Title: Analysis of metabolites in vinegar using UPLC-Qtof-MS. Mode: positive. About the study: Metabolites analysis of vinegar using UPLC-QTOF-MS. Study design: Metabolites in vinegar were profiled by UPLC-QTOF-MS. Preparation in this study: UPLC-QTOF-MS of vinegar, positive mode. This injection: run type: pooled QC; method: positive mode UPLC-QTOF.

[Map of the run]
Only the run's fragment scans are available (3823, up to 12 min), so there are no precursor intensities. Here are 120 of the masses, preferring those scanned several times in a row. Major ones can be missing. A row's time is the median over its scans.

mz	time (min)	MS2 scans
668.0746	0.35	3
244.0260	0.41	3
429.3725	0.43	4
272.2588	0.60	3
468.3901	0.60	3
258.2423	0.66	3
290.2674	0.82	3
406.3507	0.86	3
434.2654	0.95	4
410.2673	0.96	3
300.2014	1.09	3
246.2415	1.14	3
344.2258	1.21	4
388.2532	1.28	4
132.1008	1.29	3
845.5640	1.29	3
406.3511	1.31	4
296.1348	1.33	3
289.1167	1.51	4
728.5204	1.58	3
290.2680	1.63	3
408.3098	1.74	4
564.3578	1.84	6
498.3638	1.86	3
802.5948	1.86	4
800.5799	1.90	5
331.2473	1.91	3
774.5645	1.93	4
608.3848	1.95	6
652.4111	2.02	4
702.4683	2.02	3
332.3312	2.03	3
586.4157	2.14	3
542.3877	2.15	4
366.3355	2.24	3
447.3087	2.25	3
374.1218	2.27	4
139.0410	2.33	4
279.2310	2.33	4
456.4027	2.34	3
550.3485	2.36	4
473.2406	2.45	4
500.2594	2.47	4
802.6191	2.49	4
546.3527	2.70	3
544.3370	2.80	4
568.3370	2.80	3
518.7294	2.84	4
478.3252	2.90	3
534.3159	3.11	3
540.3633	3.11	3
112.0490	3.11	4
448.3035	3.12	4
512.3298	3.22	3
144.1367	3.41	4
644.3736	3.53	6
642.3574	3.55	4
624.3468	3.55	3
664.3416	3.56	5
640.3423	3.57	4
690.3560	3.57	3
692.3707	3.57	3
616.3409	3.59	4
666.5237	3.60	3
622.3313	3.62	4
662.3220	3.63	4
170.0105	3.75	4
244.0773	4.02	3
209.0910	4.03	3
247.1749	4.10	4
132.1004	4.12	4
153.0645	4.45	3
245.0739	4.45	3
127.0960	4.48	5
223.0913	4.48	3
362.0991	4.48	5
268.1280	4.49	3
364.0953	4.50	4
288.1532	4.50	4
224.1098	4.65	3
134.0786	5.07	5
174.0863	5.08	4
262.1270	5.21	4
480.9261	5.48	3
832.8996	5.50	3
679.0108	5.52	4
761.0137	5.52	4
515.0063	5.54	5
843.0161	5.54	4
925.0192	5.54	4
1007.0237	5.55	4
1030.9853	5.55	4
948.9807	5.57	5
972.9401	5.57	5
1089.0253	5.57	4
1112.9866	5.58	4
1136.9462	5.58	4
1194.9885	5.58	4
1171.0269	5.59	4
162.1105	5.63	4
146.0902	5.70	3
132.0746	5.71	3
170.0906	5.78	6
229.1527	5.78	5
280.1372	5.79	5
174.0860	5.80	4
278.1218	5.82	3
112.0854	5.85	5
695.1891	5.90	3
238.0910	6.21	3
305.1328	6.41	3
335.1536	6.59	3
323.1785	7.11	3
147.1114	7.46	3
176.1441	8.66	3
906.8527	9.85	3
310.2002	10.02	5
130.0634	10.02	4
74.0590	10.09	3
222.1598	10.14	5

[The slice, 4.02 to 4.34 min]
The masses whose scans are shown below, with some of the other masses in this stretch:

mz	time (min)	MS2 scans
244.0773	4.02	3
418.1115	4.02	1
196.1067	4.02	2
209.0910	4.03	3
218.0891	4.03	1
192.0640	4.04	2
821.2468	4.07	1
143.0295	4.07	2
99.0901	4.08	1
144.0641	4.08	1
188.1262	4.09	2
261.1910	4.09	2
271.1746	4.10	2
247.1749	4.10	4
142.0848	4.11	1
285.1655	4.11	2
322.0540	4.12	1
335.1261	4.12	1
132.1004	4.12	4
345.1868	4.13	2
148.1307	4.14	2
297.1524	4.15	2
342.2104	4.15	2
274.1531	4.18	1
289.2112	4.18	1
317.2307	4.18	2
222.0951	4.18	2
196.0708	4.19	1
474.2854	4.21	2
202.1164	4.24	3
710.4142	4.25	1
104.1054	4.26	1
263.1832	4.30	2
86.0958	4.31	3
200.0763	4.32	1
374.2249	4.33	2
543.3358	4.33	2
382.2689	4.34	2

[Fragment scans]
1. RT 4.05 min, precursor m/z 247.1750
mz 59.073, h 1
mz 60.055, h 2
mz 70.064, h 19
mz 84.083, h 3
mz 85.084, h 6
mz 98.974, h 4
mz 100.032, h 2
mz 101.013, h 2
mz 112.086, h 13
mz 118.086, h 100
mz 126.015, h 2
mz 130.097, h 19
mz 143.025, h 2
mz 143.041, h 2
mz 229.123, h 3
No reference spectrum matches. Formula candidates: C10H23N4O3+, score 0.27. Fragments with one fitting formula: 118.086 C5H12NO2+, 70.064 C4H8N+.

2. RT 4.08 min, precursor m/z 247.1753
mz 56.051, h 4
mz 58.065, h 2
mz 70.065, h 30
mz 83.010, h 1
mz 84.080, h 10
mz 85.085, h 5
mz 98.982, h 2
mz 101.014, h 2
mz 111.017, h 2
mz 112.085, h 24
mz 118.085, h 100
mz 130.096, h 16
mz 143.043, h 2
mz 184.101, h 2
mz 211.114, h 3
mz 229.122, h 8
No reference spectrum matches. Formula candidates: C10H23N4O3+, score 0.37. Fragments with one fitting formula: 118.085 C5H12NO2+, 84.080 C5H10N+, 70.065 C4H8N+.

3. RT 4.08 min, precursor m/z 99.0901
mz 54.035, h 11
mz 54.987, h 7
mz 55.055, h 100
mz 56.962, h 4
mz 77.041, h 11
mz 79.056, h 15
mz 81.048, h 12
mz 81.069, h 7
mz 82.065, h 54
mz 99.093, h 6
C5H11N2+; most likely C5H10N2 as [M+H]+. No structure assigned. Estimated probability 0.88.
Peak assignments: 99.093 C5H11N2+ (precursor); 82.065 C5H8N+ loss of NH3; 55.055 C4H7+ loss of CH4N2; 54.035 C3H4N+ loss of C2H7N

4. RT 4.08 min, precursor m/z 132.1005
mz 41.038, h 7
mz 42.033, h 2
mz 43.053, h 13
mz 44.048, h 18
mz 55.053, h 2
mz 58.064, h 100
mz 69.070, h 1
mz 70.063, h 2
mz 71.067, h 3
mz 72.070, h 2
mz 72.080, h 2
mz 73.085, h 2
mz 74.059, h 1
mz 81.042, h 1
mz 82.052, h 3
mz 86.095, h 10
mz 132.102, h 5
Ion formula C6H14NO2+; adduct and structure open. Estimated probability 1.00.
Peak assignments: 132.102 C6H14NO2+ (precursor); 86.095 C5H12N+ loss of CH2O2; 58.064 C3H8N+ loss of C3H6O2; 44.048 C2H6N+ loss of C4H8O2; 43.053 C3H7+ loss of C3H7NO2; 41.038 C3H5+ loss of C3H9NO2

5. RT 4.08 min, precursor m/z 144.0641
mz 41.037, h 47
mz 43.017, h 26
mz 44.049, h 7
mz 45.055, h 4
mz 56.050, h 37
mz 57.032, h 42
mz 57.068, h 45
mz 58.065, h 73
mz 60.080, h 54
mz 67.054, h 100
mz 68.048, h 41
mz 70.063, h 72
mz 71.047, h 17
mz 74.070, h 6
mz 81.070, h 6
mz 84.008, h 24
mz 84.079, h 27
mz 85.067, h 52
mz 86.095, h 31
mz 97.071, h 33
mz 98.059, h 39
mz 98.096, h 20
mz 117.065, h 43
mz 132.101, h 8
Tentative composition C6H10NO3+. Estimated probability 0.81.
Peak assignments: 98.059 C5H8NO+ loss of CH2O2; 84.008 C3H2NO2+ loss of C3H8O; 71.047 C4H7O+ loss of C2H3NO2; 70.063 C4H8N+ loss of C2H2O3; 68.048 C4H6N+ loss of C2H4O3; 67.054 C5H7+ loss of CH3NO3; 60.080 C3H10N+ loss of C3O3; 58.065 C3H8N+ loss of C3H2O3; 57.068 C4H9+ loss of C2HNO3; 57.032 C3H5O+ loss of C3H5NO2; 56.050 C3H6N+ loss of C3H4O3; 44.049 C2H6N+; 43.017 C2H3O+; 41.037 C3H5+

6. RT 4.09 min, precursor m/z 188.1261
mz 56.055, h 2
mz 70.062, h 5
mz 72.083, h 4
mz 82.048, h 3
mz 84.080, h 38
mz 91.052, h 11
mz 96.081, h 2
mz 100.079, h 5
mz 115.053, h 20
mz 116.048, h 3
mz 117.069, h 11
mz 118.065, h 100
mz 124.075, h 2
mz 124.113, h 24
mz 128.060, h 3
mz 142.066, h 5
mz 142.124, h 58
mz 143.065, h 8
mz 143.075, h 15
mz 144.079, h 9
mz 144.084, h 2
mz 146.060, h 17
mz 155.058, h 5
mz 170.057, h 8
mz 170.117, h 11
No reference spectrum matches. No confident formula. Neutral losses: H2O to 170.117. Fragments with one fitting formula: 84.080 C5H10N+.

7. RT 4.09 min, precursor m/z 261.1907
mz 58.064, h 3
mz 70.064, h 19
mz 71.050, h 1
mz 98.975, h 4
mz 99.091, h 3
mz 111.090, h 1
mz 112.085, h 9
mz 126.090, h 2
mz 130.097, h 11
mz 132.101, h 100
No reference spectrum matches. Formula candidates: C11H25N4O3+, score 0.41. Fragments with one fitting formula: 70.064 C4H8N+.

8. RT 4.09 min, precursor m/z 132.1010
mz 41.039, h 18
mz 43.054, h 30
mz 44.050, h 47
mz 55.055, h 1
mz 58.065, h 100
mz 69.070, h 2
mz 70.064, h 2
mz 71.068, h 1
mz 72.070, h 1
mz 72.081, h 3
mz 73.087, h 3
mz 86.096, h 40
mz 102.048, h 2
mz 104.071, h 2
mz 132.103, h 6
[M+H]+ of C6H13NO2; a weak lead is Leucine, CC(C)CC(N)C(=O)O or something close to it. Estimated probability 0.59. Likely class: Carboxylic acids and derivatives.
Peak assignments: 132.103 C6H14NO2+ (precursor); 86.096 C5H12N+ loss of CH2O2; 58.065 C3H8N+ loss of C3H6O2; 44.050 C2H6N+ loss of C4H8O2; 43.054 C3H7+ loss of C3H7NO2; 41.039 C3H5+ loss of C3H9NO2

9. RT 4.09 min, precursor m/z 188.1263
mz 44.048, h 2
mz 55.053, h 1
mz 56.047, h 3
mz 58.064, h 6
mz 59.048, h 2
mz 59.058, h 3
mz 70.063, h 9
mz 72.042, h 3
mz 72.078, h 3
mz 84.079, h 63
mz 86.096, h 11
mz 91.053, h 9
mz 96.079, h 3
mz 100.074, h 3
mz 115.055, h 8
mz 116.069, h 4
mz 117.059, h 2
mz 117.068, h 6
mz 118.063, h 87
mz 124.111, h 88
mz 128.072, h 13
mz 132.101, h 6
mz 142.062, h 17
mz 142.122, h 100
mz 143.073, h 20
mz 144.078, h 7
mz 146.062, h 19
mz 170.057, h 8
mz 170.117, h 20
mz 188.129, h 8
C9H18NO3+; most likely C9H17NO3 as [M+H]+. No structure assigned. Estimated probability 0.82. Likely class: Carboxylic acids and derivatives.
Peak assignments: 170.117 C9H16NO2+ loss of H2O; 142.122 C8H16NO+ loss of CH2O2; 132.101 C6H14NO2+ loss of C3H4O; 124.111 C8H14N+ loss of CH2O2 + H2O; 118.063 C8H8N+; 117.068 C9H9+; 116.069 C5H10NO2+ loss of C4H8O; 91.053 C7H7+; 86.096 C5H12N+; 84.079 C5H10N+; 70.063 C4H8N+; 58.064 C3H8N+
Candidates for C9H17NO3 [M+H]+, with the chance of each: 1-(2-hydroxypropyl)piperidine-2-carboxylic acid, CC(O)CN1CCCCC1C(=O)O: 16%; 1-(2-hydroxybutyl)pyrrolidine-2-carboxylic acid, CCC(O)CN1CCCC1C(=O)O: 5%; other: 79%

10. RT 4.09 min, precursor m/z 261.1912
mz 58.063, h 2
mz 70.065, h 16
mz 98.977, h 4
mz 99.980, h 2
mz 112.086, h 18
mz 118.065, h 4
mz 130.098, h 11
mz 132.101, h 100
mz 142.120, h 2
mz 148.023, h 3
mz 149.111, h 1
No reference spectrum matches. Formula candidates: C11H25N4O3+, score 0.20. Fragments with one fitting formula: 70.065 C4H8N+.

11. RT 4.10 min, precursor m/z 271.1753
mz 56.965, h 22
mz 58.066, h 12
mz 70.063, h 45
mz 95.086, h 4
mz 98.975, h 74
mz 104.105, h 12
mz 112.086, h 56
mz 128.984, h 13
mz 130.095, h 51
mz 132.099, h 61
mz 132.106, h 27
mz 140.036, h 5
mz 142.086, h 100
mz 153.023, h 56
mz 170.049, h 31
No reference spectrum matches. No confident formula. Fragments with one fitting formula: 104.105 C5H14NO+, 70.063 C4H8N+, 58.066 C3H8N+.

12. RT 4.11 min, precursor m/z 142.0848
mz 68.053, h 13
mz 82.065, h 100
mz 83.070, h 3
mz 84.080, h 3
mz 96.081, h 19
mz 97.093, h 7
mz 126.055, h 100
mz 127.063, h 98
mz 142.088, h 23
C7H12NO2+; most likely C7H11NO2 as [M+H]+. No structure assigned. Estimated probability 0.71.
Peak assignments: 126.055 C6H8NO2+ loss of CH4; 96.081 C6H10N+ loss of CH2O2; 82.065 C5H8N+ loss of C2H4O2

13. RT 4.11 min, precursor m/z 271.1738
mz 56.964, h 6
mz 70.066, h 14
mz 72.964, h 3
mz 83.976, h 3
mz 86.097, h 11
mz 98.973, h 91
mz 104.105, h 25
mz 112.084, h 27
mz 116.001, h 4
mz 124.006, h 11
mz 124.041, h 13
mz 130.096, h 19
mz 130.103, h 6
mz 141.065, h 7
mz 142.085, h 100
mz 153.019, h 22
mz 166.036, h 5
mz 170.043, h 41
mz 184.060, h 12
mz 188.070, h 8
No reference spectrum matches. No confident formula. Fragments with one fitting formula: 104.105 C5H14NO+, 86.097 C5H12N+, 70.066 C4H8N+.

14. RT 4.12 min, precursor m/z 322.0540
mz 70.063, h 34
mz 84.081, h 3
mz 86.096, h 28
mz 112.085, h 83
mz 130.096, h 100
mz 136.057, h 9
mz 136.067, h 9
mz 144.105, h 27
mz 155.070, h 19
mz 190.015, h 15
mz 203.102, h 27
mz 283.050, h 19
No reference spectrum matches. No confident formula. Neutral losses: C5H8O4 to 190.015. Fragments with one fitting formula: 86.096 C5H12N+, 70.063 C4H8N+.

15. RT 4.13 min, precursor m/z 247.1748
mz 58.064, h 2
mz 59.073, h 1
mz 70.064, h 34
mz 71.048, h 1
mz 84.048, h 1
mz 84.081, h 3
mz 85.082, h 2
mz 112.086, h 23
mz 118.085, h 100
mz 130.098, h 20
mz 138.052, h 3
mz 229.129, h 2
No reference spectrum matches. Formula candidates: C10H23N4O3+, score 0.34. Fragments with one fitting formula: 118.085 C5H12NO2+, 70.064 C4H8N+.

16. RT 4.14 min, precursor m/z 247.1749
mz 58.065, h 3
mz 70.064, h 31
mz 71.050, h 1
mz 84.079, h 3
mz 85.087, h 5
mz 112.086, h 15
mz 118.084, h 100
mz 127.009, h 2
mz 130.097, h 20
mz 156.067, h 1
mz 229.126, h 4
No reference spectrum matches. Formula candidates: C10H23N4O3+, score 0.30. Fragments with one fitting formula: 118.084 C5H12NO2+, 70.064 C4H8N+.

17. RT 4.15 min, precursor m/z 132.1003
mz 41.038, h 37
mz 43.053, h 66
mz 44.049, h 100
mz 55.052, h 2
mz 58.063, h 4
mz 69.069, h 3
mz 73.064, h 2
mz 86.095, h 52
[M+H]+ of C6H13NO2; a weak lead is Leucine, CC(C)CC(N)C(=O)O or something close to it. Estimated probability 0.64. Likely class: Carboxylic acids and derivatives.
Peak assignments: 86.095 C5H12N+ loss of CH2O2; 58.063 C3H8N+ loss of C3H6O2; 44.049 C2H6N+ loss of C4H8O2; 43.053 C3H7+ loss of C3H7NO2; 41.038 C3H5+ loss of C3H9NO2

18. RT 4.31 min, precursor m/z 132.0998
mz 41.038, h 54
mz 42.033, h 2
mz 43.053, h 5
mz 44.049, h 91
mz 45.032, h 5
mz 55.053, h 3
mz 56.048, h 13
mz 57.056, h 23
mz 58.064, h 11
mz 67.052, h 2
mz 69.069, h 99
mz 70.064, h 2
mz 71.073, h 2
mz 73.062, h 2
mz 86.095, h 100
Ion formula C6H14NO2+; adduct and structure open. Estimated probability 0.99. Likely class: Carboxylic acids and derivatives.
Peak assignments: 86.095 C5H12N+ loss of CH2O2; 69.069 C5H9+ loss of CH5NO2; 58.064 C3H8N+ loss of C3H6O2; 56.048 C3H6N+ loss of C3H8O2; 45.032 C2H5O+ loss of C4H9NO; 44.049 C2H6N+ loss of C4H8O2; 43.053 C3H7+ loss of C3H7NO2; 41.038 C3H5+ loss of C3H9NO2

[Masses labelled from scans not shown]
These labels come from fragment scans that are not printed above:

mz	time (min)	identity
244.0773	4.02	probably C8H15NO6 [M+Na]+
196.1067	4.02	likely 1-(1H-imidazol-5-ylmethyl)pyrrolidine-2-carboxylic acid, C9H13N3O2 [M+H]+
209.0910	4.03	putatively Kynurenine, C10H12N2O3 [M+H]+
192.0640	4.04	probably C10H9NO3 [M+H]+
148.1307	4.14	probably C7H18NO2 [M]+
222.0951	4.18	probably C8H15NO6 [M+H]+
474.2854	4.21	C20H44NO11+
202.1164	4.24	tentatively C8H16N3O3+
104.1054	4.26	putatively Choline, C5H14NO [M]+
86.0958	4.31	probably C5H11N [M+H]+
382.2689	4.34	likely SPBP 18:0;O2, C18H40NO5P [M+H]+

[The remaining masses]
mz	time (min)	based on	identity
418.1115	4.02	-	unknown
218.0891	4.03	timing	probably [M+Na]+ of the molecule that gives 196.1067 (C9H13N3O2)
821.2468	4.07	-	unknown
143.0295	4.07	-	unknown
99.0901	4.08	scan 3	probably C5H10N2 [M+H]+
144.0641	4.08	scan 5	tentatively C6H10NO3+
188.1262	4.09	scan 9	probably C9H17NO3 [M+H]+
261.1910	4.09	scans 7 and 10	unknown
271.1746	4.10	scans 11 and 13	unknown
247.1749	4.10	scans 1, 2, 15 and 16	unknown
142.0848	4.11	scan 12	probably C7H11NO2 [M+H]+
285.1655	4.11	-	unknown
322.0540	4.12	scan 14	unknown
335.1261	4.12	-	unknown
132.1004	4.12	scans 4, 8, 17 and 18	tentatively Leucine or an isomer, C6H13NO2 [M+H]+
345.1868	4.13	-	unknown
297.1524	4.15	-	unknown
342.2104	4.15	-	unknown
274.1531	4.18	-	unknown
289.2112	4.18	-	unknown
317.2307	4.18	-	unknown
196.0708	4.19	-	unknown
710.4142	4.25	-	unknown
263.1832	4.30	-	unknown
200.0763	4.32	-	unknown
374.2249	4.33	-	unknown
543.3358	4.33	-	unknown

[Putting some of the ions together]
- At 4.02 min, 2 masses probably come from one molecule, likely 1-(1H-imidazol-5-ylmethyl)pyrrolidine-2-carboxylic acid (C9H13N3O2): 196.1067 [M+H]+ and 218.0891 [M+Na]+.